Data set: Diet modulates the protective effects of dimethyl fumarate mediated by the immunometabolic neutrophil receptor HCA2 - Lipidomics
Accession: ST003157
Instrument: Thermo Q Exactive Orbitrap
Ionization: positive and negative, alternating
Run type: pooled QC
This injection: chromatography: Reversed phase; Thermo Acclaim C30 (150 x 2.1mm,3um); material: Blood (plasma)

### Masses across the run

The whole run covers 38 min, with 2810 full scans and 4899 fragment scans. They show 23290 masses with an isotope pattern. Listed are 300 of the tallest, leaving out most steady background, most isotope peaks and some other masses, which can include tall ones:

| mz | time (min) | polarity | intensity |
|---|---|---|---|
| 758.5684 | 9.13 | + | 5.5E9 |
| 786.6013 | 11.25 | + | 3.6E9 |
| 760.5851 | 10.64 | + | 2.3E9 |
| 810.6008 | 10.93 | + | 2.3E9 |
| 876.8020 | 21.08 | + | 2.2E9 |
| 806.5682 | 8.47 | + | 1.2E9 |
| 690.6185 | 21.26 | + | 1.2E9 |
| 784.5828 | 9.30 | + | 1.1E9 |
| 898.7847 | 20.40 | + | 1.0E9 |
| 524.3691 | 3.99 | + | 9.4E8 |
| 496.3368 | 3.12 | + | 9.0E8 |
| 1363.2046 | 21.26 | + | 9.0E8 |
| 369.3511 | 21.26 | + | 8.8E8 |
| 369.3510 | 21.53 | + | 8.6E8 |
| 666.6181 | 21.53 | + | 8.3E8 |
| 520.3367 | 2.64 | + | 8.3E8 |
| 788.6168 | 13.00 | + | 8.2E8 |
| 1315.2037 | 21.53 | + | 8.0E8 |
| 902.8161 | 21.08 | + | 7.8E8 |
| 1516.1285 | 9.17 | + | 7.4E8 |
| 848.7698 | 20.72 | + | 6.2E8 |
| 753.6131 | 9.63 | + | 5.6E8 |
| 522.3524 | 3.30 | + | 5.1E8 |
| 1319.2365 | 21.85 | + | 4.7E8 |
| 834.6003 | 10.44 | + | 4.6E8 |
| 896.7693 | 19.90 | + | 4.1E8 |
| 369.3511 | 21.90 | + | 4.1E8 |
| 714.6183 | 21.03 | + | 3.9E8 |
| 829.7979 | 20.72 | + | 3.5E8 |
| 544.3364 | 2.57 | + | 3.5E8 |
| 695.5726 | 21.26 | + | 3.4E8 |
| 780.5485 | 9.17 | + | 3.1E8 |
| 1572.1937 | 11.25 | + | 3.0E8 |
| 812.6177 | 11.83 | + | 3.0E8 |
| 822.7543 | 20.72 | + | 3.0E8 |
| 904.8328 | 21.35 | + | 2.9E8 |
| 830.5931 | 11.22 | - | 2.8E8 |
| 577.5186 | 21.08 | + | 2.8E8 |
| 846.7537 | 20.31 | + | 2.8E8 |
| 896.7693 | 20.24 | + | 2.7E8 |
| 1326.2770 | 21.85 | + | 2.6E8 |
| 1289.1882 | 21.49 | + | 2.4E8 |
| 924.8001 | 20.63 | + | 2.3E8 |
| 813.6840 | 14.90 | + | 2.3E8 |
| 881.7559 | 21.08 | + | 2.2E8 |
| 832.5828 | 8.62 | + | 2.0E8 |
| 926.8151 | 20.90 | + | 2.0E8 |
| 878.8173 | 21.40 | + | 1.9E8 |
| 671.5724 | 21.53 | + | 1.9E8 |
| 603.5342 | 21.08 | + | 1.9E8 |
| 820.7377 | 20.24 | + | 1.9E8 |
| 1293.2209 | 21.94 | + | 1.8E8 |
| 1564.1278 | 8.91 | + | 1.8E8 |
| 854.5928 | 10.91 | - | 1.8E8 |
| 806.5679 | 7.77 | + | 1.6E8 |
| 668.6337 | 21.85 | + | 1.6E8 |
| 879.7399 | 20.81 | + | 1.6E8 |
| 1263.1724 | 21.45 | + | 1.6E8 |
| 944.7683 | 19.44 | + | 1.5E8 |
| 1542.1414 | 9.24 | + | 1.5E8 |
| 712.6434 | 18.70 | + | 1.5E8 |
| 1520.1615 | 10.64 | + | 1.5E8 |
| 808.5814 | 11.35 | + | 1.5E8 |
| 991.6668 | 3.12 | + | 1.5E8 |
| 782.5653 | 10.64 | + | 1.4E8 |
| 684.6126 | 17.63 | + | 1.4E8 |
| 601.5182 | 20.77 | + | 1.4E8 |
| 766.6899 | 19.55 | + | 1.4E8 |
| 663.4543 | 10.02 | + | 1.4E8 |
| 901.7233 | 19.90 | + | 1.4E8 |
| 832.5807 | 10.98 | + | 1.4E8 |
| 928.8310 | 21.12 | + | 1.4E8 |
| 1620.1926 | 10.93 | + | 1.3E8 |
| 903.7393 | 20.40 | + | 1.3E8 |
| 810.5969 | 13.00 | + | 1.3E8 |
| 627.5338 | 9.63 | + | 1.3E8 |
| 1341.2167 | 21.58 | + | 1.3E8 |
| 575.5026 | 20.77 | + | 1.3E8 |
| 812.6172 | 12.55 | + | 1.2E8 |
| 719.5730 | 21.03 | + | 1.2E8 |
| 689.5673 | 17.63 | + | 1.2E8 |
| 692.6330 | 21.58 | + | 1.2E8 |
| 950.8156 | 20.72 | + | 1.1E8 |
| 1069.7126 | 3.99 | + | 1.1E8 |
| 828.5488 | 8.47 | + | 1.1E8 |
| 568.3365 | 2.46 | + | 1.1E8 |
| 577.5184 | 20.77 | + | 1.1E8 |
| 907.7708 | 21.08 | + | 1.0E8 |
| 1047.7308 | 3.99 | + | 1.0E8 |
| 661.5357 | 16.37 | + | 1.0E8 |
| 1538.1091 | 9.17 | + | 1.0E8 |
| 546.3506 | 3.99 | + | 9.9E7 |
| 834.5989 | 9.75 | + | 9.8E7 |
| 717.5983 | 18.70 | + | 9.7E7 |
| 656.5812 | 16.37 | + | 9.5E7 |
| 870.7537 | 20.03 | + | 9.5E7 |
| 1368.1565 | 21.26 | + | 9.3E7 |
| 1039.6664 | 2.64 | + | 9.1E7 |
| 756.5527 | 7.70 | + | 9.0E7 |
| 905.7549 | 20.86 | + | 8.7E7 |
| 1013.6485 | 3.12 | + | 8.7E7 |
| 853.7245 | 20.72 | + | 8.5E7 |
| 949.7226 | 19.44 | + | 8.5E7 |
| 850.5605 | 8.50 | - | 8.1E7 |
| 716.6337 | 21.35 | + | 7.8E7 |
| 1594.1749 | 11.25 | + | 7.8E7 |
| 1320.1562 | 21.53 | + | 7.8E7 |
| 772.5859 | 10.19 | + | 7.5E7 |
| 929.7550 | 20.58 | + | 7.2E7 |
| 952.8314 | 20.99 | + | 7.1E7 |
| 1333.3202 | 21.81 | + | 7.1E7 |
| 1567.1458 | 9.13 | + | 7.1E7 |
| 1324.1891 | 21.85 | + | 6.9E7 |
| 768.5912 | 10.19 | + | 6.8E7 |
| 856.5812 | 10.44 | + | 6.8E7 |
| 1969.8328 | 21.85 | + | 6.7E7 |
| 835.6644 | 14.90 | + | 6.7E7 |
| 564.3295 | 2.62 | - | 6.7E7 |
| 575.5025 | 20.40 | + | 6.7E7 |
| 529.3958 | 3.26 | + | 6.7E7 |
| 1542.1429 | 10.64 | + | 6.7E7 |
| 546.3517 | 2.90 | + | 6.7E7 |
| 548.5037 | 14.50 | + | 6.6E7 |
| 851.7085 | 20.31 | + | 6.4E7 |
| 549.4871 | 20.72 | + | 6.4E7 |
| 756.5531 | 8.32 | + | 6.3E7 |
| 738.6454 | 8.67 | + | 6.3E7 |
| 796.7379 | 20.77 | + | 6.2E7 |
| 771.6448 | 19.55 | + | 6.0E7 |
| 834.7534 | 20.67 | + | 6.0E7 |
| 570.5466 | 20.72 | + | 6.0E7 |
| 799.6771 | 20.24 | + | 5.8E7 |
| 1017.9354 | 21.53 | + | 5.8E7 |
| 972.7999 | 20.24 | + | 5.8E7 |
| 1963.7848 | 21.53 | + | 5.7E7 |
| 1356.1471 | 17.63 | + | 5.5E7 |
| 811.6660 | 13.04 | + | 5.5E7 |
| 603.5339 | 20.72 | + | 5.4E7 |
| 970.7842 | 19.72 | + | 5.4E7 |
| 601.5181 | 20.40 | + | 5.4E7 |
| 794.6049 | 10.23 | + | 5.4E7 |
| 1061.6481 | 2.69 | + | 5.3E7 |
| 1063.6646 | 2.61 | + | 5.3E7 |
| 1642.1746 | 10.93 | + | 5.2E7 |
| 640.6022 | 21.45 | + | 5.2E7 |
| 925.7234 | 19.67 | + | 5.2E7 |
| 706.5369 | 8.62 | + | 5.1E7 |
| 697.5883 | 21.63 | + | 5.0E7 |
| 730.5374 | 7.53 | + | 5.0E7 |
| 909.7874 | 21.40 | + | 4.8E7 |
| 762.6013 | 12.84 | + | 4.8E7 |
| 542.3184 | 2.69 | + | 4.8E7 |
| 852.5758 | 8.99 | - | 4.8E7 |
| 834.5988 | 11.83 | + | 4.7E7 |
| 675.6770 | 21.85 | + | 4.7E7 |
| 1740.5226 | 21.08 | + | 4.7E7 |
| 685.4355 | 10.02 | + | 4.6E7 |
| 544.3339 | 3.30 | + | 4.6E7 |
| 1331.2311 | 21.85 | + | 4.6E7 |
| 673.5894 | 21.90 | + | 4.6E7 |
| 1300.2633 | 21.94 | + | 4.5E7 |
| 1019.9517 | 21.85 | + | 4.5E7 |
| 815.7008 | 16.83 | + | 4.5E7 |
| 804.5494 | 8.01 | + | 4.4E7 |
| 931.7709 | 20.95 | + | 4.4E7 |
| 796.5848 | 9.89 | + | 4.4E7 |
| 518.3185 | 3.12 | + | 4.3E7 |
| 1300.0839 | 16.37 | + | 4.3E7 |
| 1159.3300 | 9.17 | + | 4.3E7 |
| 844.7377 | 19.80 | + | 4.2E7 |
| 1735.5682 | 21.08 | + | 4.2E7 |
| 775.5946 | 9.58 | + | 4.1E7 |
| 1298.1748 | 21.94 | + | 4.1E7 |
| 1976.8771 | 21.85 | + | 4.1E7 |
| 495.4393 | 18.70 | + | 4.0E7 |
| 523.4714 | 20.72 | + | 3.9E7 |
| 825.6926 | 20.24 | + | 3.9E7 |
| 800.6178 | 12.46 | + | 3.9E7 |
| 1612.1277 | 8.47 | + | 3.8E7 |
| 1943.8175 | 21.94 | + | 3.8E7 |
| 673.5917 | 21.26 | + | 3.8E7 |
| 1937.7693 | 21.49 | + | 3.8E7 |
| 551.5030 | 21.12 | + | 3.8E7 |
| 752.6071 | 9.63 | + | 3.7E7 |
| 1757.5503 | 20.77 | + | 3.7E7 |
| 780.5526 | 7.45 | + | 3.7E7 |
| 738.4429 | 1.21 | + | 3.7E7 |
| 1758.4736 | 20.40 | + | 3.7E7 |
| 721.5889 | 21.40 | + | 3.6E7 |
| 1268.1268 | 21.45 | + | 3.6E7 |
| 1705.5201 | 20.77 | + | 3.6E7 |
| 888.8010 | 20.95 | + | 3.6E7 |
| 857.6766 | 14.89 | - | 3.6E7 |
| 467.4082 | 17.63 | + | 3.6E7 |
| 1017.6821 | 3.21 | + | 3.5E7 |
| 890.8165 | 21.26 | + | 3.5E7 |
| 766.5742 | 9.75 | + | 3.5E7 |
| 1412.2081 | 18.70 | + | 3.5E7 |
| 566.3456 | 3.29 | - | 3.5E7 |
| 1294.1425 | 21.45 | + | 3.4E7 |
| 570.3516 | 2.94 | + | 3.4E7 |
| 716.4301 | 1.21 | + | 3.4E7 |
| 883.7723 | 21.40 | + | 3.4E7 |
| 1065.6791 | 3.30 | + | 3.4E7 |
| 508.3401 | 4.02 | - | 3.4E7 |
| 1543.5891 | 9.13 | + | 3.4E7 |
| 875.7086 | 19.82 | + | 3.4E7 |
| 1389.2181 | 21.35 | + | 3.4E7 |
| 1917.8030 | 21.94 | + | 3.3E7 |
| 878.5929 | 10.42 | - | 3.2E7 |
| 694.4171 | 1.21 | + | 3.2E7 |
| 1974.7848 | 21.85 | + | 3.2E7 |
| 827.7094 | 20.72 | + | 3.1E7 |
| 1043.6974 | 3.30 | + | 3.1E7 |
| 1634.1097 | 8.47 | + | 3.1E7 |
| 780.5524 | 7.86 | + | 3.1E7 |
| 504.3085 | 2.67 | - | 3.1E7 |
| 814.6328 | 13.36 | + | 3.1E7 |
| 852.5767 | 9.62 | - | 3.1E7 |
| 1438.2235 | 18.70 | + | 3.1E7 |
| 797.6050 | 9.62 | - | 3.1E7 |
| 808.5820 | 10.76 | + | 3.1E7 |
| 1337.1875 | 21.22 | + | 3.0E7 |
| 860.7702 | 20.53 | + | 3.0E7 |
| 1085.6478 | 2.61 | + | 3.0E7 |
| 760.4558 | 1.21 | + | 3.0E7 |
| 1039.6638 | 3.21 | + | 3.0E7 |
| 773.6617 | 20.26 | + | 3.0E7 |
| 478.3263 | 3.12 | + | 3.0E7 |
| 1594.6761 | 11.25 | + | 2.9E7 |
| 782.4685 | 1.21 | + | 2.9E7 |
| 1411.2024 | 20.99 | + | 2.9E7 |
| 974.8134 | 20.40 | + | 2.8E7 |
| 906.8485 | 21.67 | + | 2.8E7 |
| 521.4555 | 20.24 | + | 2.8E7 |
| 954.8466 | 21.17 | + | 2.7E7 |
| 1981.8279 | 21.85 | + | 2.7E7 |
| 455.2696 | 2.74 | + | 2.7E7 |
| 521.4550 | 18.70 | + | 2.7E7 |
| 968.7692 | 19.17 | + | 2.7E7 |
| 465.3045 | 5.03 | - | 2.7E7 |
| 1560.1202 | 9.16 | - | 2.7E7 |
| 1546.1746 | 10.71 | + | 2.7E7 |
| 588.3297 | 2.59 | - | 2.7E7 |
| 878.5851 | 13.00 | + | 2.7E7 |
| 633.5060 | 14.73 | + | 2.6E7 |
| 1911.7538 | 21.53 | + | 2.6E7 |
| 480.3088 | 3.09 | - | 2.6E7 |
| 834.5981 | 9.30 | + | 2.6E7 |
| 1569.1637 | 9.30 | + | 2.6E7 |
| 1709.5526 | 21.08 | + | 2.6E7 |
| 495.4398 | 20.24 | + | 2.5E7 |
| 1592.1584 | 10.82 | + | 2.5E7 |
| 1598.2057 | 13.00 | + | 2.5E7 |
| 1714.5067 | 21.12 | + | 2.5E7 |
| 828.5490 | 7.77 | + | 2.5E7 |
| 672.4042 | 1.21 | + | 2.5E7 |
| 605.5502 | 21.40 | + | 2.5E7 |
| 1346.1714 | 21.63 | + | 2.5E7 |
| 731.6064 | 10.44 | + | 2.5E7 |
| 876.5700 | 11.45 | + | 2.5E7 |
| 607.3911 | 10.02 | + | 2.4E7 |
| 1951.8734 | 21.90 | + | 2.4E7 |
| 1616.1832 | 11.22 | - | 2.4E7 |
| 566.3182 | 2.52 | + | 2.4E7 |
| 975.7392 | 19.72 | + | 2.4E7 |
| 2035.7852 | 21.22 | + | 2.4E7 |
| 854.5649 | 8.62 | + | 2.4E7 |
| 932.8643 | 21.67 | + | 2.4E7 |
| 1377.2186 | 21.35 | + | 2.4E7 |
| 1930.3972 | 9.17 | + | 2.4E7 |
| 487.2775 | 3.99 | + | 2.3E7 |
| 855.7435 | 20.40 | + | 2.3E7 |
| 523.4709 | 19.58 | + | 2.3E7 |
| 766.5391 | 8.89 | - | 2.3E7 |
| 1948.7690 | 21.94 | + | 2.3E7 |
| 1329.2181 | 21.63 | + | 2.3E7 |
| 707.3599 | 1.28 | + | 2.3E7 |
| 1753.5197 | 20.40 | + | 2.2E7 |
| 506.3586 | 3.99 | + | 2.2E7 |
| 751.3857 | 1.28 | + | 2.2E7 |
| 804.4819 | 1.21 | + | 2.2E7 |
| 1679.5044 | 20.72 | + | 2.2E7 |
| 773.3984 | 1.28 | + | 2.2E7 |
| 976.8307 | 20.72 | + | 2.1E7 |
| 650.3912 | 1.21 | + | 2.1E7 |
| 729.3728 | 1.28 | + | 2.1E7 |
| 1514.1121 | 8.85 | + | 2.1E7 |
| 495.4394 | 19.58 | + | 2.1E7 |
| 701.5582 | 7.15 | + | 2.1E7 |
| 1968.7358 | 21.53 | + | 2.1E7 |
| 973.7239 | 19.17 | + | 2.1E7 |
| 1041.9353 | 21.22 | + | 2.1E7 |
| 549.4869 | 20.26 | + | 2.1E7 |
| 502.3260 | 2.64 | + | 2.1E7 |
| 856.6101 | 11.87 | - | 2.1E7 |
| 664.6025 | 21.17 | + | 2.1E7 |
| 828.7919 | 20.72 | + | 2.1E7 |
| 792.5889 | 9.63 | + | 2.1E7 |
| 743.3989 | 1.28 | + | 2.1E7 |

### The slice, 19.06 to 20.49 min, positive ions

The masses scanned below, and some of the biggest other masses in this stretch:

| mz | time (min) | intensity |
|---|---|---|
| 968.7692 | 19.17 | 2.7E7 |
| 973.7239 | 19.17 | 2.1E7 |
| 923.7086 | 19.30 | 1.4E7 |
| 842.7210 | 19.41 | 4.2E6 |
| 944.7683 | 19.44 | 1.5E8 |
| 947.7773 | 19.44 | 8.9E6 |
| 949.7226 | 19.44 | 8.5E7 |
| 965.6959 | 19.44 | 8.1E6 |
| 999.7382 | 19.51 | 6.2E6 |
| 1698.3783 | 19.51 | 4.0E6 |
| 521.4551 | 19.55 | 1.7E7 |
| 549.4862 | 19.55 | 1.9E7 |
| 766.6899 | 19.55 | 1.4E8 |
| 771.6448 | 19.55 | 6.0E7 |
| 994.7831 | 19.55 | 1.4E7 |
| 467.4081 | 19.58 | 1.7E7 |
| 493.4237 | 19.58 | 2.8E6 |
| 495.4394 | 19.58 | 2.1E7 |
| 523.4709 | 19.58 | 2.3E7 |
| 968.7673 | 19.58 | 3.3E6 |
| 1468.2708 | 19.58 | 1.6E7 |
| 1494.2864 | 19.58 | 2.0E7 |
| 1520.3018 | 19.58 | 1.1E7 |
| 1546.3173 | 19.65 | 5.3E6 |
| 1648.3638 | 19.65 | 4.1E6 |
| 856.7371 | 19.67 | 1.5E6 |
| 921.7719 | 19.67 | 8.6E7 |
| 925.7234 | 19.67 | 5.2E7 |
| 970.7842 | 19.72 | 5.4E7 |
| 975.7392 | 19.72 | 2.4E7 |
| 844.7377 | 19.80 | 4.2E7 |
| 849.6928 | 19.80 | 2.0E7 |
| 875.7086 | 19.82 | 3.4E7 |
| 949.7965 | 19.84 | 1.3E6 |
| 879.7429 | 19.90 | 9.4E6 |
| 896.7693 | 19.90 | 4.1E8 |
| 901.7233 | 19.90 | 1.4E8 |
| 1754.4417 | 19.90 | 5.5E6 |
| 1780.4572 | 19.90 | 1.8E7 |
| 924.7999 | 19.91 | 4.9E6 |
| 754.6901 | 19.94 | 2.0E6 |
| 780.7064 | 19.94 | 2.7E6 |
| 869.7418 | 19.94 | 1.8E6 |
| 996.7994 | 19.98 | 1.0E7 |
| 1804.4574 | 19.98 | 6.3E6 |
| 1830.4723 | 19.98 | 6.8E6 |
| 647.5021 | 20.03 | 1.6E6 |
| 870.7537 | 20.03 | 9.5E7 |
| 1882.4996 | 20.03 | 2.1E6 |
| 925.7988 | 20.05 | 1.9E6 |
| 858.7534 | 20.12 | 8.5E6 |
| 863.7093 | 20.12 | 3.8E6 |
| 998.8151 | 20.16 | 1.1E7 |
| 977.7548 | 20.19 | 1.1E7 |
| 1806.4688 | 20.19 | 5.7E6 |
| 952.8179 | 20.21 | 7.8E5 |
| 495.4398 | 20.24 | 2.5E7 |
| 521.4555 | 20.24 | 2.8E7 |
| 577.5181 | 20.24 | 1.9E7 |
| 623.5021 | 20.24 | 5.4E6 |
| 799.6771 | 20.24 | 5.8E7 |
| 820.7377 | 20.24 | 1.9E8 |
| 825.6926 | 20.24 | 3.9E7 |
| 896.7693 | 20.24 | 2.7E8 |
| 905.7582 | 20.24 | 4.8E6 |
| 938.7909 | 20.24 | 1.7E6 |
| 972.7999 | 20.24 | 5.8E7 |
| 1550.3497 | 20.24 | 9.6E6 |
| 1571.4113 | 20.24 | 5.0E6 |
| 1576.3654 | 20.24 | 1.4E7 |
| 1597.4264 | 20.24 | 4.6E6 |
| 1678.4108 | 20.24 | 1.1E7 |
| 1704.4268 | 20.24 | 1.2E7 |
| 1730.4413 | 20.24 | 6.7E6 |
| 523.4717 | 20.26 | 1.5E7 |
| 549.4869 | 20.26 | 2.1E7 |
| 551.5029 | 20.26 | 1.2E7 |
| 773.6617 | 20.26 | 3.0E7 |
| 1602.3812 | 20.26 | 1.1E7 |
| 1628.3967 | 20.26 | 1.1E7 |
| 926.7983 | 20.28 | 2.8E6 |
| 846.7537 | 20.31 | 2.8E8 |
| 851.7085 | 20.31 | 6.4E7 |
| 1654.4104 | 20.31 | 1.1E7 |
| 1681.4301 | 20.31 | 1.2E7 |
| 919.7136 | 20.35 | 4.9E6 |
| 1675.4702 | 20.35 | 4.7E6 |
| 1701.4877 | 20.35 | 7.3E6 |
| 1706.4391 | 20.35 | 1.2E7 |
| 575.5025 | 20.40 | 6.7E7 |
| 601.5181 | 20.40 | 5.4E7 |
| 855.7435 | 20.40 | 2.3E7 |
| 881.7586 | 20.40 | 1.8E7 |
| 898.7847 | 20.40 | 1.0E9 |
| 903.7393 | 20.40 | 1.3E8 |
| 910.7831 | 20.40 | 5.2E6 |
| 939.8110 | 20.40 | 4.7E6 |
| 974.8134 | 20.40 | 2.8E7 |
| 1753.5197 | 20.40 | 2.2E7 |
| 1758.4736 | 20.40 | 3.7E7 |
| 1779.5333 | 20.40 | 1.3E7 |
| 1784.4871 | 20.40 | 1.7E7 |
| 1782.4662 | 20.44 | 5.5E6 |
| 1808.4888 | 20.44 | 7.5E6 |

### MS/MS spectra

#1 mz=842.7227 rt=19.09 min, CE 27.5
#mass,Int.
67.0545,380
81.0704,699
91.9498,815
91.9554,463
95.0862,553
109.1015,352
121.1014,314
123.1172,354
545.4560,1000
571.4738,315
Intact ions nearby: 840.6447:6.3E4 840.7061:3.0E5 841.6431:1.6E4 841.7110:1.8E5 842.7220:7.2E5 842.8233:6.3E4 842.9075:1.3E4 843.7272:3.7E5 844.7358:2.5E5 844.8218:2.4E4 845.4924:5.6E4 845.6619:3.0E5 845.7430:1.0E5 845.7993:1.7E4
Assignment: Likely formula C53H92O6 ([M+NH4]+, ion C53H96NO6+). (p = 0.97)

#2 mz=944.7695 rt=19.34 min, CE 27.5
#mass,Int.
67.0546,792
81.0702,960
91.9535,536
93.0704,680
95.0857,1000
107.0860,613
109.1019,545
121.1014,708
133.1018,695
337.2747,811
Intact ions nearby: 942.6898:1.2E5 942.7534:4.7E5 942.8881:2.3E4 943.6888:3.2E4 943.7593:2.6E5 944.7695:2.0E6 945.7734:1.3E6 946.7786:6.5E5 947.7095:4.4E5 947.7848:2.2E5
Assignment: Level 3: TG 58:10 | C61H98O6 | [M+NH4]+.

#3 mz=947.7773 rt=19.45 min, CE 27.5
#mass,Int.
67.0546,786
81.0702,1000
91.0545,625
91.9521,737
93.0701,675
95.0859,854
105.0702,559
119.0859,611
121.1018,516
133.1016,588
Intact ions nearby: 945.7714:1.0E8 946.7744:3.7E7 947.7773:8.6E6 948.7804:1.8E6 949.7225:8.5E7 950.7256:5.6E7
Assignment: Composition C60H103N2O6+; not identified further. This ion alone may not settle the call. (p = 0.93)

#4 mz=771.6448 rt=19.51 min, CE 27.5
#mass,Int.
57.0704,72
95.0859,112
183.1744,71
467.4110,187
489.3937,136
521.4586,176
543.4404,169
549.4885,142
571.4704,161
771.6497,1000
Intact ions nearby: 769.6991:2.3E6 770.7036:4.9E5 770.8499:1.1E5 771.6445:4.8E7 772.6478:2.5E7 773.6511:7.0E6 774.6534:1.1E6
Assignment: Likely formula C47H88O6 ([M+Na]+, ion C47H88NaO6+). (p = 0.97)

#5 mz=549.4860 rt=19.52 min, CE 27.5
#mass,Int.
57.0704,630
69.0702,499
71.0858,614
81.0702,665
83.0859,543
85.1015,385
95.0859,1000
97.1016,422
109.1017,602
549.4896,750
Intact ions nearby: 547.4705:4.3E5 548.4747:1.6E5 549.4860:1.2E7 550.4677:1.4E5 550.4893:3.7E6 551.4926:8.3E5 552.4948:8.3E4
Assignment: Likely formula C35H66O5 ([M+H-H2O]+, ion C35H65O4+). (p = 0.96)

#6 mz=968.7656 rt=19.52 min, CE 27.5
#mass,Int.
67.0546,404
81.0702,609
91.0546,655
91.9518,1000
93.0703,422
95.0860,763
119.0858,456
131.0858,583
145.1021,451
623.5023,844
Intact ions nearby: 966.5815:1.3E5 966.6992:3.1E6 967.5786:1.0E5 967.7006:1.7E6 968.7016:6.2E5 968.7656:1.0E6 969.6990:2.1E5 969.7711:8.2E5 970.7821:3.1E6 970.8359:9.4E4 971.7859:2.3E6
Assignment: Composition C63H102NO6+; not identified further. (p = 0.91) Likely class: Glycerolipids.

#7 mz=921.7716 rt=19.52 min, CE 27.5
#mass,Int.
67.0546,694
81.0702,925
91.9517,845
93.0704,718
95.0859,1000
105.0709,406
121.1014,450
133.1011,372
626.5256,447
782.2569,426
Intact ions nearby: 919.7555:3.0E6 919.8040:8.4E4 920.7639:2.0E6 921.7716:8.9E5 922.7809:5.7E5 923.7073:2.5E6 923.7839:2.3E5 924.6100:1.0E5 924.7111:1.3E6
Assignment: Tentative composition C59H102NO6+.

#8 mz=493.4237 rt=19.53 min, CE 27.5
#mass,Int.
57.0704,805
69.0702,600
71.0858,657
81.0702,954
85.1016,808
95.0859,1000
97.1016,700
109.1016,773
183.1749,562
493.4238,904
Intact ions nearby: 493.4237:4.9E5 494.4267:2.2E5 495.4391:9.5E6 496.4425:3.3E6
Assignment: Tentative composition C31H57O4+.

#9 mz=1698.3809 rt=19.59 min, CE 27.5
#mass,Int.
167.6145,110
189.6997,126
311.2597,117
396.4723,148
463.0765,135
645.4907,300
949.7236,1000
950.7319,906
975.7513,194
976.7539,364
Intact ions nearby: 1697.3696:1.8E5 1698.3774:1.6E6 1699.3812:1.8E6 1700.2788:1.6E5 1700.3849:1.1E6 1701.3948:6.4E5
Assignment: Tentative composition C110H185O12+. This ion alone may not settle the call. Much of the strong signal is not assigned to this ion.

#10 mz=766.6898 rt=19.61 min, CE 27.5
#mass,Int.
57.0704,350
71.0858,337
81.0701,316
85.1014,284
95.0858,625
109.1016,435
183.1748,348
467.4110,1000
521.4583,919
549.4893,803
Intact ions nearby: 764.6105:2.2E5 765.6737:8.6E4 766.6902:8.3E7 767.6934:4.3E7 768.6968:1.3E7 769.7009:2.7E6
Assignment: Elutes with scan 4, and the two masses fit one molecule, C47H88O6, as [M+Na]+ there and [M+NH4]+ here. Level 3: TG 44:1 | C47H88O6 | [M+NH4]+.

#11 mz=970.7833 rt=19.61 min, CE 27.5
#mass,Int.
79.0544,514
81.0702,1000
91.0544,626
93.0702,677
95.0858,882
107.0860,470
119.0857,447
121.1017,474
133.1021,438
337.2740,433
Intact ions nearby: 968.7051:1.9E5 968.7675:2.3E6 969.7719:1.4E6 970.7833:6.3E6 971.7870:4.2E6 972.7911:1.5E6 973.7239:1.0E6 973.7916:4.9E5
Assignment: Composition C63H104NO6+; not identified further. (p = 1.00)

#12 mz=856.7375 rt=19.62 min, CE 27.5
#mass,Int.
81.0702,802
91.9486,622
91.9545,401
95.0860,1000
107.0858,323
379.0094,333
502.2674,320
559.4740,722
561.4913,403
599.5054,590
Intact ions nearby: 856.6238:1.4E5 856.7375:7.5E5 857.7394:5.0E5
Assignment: Level 3: TG 51:5 | C54H94O6 | [M+NH4]+. Only the total of carbons and double bonds is known.

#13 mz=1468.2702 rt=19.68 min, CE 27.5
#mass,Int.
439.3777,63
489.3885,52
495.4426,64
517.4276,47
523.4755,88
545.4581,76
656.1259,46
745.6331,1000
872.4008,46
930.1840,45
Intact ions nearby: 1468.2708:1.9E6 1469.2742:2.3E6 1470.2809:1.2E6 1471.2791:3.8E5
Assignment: Tentative composition C90H172NaO12+. Much of the strong signal is not assigned to this ion.

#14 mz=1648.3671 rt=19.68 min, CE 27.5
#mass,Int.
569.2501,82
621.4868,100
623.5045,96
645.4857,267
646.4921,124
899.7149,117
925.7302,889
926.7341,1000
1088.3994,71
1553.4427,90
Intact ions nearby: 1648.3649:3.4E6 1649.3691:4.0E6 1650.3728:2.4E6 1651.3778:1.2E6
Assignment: Tentative composition C104H184NaO12+. This ion alone may not settle the call. Much of the strong signal is not assigned to this ion.

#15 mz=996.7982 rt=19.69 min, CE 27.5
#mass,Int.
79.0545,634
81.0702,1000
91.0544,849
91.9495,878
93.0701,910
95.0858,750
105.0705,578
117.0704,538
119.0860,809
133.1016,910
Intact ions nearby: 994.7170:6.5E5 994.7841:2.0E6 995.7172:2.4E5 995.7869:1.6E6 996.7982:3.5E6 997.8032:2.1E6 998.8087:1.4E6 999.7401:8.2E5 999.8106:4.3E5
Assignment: Tentative composition C65H106NO6+.

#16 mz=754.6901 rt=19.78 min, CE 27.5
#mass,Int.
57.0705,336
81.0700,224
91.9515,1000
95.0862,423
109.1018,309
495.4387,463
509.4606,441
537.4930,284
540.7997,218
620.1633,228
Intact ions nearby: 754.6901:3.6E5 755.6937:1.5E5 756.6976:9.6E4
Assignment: triacylglycerol; TG 43:0; C46H88O6; [M+NH4]+.

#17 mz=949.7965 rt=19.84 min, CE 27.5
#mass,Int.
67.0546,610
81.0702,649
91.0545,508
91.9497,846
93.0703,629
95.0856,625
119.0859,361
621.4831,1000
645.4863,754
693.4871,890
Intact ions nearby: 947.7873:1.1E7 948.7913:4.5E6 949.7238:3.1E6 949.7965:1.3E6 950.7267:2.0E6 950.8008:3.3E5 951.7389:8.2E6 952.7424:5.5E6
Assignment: Composition C60H105N2O6+; not identified further. This ion alone may not settle the call. (p = 0.96)

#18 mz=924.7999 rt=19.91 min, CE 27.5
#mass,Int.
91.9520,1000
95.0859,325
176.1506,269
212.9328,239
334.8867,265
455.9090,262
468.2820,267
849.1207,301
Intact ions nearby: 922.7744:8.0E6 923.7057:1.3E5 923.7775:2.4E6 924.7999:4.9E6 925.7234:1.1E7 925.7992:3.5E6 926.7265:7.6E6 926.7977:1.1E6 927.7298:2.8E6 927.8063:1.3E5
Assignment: Tentative composition C59H106NO6+. Much of the strong signal is not assigned to this ion.

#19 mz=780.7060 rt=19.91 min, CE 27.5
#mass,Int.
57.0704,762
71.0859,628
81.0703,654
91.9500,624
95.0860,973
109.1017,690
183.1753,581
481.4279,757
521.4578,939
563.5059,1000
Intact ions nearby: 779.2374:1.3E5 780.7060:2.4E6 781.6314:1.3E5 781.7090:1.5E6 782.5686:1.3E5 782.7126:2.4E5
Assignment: Level 3: TG 45:1 | C48H90O6 | [M+NH4]+. Sum composition; the individual chains are not resolved.

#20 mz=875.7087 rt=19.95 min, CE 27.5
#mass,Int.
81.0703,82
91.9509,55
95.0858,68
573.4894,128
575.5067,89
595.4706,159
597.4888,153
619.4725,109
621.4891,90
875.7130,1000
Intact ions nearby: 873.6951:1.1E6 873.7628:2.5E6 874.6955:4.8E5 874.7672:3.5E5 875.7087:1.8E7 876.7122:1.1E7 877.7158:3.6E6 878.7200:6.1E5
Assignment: Tentative composition C55H96NaO6+.

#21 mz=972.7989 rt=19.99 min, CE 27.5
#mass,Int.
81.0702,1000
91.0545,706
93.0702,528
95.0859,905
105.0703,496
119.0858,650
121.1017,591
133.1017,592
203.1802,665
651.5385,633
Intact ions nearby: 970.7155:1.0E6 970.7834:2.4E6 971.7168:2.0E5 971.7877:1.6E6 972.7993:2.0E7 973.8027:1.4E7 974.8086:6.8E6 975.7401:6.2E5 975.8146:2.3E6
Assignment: Level 3: TG 60:10 | C63H102O6 | [M+NH4]+.

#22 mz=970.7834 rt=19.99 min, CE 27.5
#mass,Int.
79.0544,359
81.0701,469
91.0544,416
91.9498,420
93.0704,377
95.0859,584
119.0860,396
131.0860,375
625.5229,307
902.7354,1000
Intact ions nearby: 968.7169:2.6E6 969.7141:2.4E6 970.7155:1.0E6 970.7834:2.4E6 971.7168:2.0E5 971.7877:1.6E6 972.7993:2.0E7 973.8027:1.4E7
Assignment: Composition C63H104NO6+; not identified further. (p = 1.00)

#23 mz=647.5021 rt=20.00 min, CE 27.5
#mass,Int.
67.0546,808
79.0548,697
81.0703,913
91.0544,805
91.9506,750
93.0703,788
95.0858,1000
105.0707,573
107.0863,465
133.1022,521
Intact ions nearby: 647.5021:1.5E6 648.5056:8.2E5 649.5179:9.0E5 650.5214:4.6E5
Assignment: Composition C41H68NaO4+; not identified further. This ion alone may not settle the call. (p = 0.97)

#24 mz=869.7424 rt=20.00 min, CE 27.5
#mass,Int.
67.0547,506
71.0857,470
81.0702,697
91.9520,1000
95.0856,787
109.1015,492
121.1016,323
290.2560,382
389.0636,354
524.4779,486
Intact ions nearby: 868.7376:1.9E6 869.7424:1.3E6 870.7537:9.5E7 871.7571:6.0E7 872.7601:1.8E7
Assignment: Tentative composition C55H98NO6+. What was isolated is the M+1 isotope of that ion. (p = 0.63)

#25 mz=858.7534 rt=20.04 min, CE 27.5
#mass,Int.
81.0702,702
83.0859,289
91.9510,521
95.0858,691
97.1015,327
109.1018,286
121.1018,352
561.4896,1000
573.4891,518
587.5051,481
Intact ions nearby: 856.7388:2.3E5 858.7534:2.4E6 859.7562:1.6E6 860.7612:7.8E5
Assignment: triacylglycerol; TG 51:4; C54H96O6; [M+NH4]+.

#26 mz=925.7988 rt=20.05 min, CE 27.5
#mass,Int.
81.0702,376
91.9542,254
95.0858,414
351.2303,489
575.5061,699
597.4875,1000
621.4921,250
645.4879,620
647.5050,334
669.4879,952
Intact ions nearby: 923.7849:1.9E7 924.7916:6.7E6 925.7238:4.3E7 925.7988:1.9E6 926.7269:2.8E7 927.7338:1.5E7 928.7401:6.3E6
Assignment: Composition C58H105N2O6+; not identified further. This ion alone may not settle the call. (p = 0.96)

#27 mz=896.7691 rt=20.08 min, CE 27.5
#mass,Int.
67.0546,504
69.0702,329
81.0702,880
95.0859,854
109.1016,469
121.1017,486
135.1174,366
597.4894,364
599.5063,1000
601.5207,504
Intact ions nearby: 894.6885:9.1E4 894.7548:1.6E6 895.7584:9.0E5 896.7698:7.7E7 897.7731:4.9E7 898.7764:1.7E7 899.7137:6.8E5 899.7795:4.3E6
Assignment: [M+NH4]+ of TG 54:6, C57H98O6 (rule-based lipid annotation).

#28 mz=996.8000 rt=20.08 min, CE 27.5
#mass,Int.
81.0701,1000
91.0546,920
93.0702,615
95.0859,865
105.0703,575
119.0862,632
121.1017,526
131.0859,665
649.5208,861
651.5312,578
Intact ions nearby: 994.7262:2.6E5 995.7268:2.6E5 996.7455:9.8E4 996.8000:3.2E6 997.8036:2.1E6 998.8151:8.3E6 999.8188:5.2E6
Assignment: Composition C65H106NO6+; not identified further. (p = 0.98)

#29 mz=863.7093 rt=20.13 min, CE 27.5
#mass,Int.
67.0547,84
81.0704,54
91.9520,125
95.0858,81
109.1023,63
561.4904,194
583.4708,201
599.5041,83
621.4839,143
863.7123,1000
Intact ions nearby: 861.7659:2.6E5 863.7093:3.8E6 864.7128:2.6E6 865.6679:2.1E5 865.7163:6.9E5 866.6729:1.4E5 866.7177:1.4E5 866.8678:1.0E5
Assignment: Appears at about the same time as scan 25, and the two masses fit one molecule, C54H96O6, as [M+NH4]+ there and [M+Na]+ here. The ion is then C54H96NaO6+.

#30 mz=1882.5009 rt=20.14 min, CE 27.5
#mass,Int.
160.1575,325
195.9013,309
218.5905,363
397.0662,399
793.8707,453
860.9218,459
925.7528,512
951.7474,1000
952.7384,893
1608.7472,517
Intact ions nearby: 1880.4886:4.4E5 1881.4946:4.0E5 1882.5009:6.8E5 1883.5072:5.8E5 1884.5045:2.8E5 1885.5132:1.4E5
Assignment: Tentative composition C124H201O12+. This ion alone may not settle the call. Much of the strong signal is not assigned to this ion.

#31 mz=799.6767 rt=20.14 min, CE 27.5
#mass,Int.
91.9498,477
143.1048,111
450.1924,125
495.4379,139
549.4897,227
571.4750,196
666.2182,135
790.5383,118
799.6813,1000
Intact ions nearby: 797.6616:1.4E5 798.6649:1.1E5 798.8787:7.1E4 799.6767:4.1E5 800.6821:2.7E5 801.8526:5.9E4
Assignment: Composition C49H92NaO6+; not identified further. This ion alone may not settle the call.

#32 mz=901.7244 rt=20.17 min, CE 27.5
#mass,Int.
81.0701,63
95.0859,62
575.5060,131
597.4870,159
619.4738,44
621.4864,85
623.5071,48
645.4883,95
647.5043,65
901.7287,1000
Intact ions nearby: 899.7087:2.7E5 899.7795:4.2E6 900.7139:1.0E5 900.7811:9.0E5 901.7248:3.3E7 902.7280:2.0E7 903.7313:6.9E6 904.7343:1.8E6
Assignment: Elutes with scan 27, and together they fit one molecule, C57H98O6, as [M+NH4]+ there and [M+Na]+ here. The ion is then C57H98NaO6+.

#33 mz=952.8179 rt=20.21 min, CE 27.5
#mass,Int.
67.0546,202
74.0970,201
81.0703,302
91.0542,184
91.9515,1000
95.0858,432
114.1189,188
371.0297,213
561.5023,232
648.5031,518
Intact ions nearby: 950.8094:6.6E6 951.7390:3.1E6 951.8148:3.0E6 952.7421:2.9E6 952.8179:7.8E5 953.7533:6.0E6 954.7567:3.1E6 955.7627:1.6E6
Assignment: Unassigned. The spectrum may be mixed.

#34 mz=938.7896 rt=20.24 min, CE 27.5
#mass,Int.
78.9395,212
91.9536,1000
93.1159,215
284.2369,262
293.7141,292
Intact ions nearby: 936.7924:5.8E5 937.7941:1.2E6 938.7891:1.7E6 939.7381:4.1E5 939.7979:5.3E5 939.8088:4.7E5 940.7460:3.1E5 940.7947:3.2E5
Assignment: Tentative composition C60H106NO6+. What was isolated is the M+2 isotope of that ion.

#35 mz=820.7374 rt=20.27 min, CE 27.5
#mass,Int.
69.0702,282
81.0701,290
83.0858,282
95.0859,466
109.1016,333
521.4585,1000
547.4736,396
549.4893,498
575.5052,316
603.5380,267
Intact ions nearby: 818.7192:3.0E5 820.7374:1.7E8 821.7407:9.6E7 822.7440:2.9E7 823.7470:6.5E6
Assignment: Lipid: TG 48:2 (C51H94O6, [M+NH4]+).

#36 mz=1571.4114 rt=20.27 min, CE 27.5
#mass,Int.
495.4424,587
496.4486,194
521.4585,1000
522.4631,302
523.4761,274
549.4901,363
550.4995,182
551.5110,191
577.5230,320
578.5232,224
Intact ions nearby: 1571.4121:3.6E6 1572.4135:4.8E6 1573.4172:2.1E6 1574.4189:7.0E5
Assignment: Composition C98H188NO12+; not identified further. This ion alone may not settle the call. Much of the strong signal is not assigned to this ion.

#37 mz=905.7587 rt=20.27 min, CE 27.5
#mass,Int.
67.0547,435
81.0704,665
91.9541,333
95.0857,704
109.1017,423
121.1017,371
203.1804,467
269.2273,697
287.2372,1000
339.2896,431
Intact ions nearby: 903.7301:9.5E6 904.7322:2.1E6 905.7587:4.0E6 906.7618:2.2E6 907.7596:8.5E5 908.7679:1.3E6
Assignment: Likely formula C59H100O6 ([M+H]+, ion C59H101O6+). (p = 0.90)

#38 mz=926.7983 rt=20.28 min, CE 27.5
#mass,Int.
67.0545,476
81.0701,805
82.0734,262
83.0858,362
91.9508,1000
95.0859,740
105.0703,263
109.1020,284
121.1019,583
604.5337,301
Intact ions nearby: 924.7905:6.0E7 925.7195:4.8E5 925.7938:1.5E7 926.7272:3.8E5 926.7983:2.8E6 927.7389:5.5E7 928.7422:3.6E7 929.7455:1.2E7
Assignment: Not annotated.

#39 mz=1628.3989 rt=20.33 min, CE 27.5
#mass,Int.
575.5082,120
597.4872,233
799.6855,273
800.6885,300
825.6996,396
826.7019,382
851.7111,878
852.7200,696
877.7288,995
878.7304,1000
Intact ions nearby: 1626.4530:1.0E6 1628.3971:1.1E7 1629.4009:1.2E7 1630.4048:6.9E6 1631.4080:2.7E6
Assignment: Elutes with scan 35, and together they fit one molecule, C51H94O6, as [M+NH4]+ there and [2M+Na]+ here. So this ion is probably C102H188NaO12+.

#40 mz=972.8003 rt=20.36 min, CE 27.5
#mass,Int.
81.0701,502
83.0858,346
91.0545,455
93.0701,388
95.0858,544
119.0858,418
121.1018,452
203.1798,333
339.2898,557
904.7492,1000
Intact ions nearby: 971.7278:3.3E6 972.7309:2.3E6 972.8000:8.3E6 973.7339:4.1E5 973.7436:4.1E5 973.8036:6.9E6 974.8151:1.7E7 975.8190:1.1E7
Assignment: Tentative composition C63H106NO6+.

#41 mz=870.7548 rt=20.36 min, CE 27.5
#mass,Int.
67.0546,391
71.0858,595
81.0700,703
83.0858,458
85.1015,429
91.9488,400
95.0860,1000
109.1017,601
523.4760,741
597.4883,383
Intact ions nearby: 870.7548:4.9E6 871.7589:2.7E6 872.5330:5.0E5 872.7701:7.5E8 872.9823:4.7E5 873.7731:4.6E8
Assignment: Composition C55H100NO6+; not identified further. (p = 0.97)

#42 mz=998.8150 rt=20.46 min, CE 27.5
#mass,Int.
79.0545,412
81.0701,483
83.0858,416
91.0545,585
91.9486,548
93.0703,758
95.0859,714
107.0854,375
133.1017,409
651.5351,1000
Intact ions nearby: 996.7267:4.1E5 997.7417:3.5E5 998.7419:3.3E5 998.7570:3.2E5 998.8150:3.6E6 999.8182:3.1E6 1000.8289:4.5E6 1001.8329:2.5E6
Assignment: Composition C65H108NO6+; not identified further. (p = 0.99) Likely class: Glycerolipids.

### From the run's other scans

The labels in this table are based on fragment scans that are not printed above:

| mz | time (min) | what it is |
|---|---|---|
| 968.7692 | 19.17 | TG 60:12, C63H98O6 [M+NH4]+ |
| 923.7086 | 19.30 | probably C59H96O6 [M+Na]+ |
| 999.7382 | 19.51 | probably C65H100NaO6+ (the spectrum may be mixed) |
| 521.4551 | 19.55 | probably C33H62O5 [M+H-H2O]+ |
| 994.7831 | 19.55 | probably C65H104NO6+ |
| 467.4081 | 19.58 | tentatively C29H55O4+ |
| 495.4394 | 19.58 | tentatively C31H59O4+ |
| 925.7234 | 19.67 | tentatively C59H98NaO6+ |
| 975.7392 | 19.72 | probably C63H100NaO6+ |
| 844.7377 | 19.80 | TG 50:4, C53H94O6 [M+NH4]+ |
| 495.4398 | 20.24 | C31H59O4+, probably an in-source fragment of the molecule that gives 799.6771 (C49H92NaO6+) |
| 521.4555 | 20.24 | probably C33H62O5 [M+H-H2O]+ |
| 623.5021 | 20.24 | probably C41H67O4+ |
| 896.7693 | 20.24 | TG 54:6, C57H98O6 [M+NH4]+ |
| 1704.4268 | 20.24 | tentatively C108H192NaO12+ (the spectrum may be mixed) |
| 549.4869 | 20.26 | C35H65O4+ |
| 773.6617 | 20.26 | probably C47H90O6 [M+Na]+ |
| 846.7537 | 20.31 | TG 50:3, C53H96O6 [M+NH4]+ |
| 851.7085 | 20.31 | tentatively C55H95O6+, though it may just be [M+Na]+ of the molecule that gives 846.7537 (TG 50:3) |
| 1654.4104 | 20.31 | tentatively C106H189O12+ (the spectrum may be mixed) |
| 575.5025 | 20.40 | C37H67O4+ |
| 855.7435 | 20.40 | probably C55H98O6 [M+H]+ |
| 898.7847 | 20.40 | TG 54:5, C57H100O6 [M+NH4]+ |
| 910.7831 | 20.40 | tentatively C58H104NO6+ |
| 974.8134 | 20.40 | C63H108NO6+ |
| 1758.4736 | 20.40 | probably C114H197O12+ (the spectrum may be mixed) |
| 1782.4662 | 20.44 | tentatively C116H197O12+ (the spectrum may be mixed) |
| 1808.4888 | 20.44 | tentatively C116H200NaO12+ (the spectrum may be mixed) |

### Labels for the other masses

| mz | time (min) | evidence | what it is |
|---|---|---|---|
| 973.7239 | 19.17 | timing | probably [M+Na]+ of the molecule that gives 968.7692 (TG 60:12) |
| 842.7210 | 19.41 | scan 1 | probably C53H92O6 [M+NH4]+ |
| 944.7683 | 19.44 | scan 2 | TG 58:10, C61H98O6 [M+NH4]+ |
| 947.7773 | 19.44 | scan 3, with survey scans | probably an isotope peak of 944.7683, and not the ion that its scan alone suggests |
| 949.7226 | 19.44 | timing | probably [M+Na]+ of the molecule that gives 944.7683 (TG 58:10) |
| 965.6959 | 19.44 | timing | probably [M+K]+ of the molecule that gives 944.7683 (TG 58:10) |
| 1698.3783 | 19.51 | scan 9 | tentatively C110H185O12+ (the spectrum may be mixed) |
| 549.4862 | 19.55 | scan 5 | probably C35H66O5 [M+H-H2O]+ |
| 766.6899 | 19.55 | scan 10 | TG 44:1, C47H88O6 [M+NH4]+ |
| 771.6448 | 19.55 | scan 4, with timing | probably [M+Na]+ of the molecule that gives 766.6899 (TG 44:1) |
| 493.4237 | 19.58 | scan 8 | tentatively C31H57O4+ |
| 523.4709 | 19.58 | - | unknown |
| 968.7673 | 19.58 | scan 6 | C63H102NO6+ |
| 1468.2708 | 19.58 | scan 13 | tentatively C90H172NaO12+ (the spectrum may be mixed) |
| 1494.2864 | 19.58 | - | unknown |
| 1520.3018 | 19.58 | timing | probably [2M+Na]+ of the molecule that gives 766.6899 (TG 44:1) |
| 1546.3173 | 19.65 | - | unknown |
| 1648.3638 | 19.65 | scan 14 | tentatively C104H184NaO12+ (the spectrum may be mixed) |
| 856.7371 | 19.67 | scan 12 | TG 51:5, C54H94O6 [M+NH4]+ |
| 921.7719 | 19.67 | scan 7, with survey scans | probably an isotope peak of 920.7687 |
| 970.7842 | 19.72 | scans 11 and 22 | C63H104NO6+ |
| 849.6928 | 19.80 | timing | probably [M+Na]+ of the molecule that gives 844.7377 (TG 50:4) |
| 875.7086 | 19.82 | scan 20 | tentatively C55H96NaO6+ |
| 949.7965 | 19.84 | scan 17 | probably C60H105N2O6+ |
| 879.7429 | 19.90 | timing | probably [M+H]+ of the molecule that gives 896.7693 (TG 54:6) |
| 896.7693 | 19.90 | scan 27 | TG 54:6, C57H98O6 [M+NH4]+ |
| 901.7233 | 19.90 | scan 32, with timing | probably [M+Na]+ of the molecule that gives 896.7693 (TG 54:6) |
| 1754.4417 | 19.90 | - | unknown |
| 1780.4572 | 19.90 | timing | probably [2M+Na]+ of the molecule that gives 896.7693 (TG 54:6) |
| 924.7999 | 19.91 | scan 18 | tentatively C59H106NO6+ (the spectrum may be mixed) |
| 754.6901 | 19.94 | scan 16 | TG 43:0, C46H88O6 [M+NH4]+ |
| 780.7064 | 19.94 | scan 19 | TG 45:1, C48H90O6 [M+NH4]+ |
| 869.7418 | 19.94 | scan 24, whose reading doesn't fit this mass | unknown |
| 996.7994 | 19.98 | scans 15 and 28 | tentatively C65H106NO6+ |
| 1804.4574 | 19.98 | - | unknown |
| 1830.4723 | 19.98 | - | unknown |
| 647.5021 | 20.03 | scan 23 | probably C41H68NaO4+ |
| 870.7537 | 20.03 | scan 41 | C55H100NO6+ |
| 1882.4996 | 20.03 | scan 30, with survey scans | probably an isotope peak of 1880.4891, and not the ion that its scan alone suggests |
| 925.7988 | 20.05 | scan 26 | probably C58H105N2O6+ |
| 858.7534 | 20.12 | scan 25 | TG 51:4, C54H96O6 [M+NH4]+ |
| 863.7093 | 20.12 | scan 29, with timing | probably [M+Na]+ of the molecule that gives 858.7534 (TG 51:4) |
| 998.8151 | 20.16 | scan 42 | C65H108NO6+ |
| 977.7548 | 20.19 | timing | probably [M+Na]+ of the molecule that gives 972.7999 (TG 60:10) |
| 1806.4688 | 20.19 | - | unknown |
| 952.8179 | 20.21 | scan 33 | unknown |
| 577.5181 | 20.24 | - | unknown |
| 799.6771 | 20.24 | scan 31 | probably C49H92NaO6+ |
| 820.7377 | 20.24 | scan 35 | TG 48:2, C51H94O6 [M+NH4]+ |
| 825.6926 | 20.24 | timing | probably [M+Na]+ of the molecule that gives 820.7377 (TG 48:2) |
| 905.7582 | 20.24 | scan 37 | probably C59H100O6 [M+H]+ |
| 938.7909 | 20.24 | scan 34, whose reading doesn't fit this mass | unknown |
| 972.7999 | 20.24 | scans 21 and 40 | TG 60:10, C63H102O6 [M+NH4]+ |
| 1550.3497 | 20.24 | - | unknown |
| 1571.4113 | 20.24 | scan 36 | probably C98H188NO12+ (the spectrum may be mixed) |
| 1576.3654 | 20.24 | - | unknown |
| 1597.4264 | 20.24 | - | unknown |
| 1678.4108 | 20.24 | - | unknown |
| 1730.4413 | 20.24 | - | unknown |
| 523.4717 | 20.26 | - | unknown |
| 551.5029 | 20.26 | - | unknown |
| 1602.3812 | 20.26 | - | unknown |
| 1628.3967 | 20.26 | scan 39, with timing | probably [2M+Na]+ of the molecule that gives 820.7377 (TG 48:2) |
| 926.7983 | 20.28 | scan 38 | unknown |
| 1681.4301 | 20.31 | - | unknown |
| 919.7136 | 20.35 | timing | probably [M+K]+ of the molecule that gives 898.7847 (TG 54:5) |
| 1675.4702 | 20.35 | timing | probably [2M+NH4]+ of the molecule that gives 846.7537 (TG 50:3) |
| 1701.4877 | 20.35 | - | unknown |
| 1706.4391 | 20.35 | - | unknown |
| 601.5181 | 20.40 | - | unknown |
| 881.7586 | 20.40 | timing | probably [M+H]+ of the molecule that gives 898.7847 (TG 54:5) |
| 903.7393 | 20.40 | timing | probably [M+Na]+ of the molecule that gives 898.7847 (TG 54:5) |
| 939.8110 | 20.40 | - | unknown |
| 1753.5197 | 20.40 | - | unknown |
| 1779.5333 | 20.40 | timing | probably [2M+NH4]+ of the molecule that gives 898.7847 (TG 54:5) |
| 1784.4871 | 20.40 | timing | probably [2M+Na]+ of the molecule that gives 898.7847 (TG 54:5) |

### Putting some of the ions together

- At 19.17 min, 2 masses probably come from one molecule, TG 60:12 (C63H98O6): 968.7692 [M+NH4]+ and 973.7239 [M+Na]+.
- At 19.44 min, 3 masses probably come from one molecule, TG 58:10 (C61H98O6): 944.7683 [M+NH4]+, 949.7226 [M+Na]+ and 965.6959 [M+K]+.
- At 19.55 min, 3 masses probably come from one molecule, TG 44:1 (C47H88O6): 766.6899 [M+NH4]+, 771.6448 [M+Na]+ and 1520.3018 [2M+Na]+.
- At 19.80 min, 2 masses probably come from one molecule, TG 50:4 (C53H94O6): 844.7377 [M+NH4]+ and 849.6928 [M+Na]+.
- At 19.90 min, 4 masses probably come from one molecule, TG 54:6 (C57H98O6): 896.7693 [M+NH4]+, 879.7429 [M+H]+, 901.7233 [M+Na]+ and 1780.4572 [2M+Na]+.
- At 20.12 min, 2 masses probably come from one molecule, TG 51:4 (C54H96O6): 858.7534 [M+NH4]+ and 863.7093 [M+Na]+.
- At 20.24 min, 3 masses probably come from one molecule, TG 48:2 (C51H94O6): 820.7377 [M+NH4]+, 825.6926 [M+Na]+ and 1628.3967 [2M+Na]+.
- At 20.24 min, 2 masses probably come from one molecule, TG 60:10 (C63H102O6): 972.7999 [M+NH4]+ and 977.7548 [M+Na]+.
- At 20.31 min, 2 masses probably come from one molecule, TG 50:3 (C53H96O6): 846.7537 [M+NH4]+ and 1675.4702 [2M+NH4]+.
- At 20.40 min, 6 masses probably come from one molecule, TG 54:5 (C57H100O6): 898.7847 [M+NH4]+, 881.7586 [M+H]+, 903.7393 [M+Na]+, 919.7136 [M+K]+, 1784.4871 [2M+Na]+ and 1779.5333 [2M+NH4]+.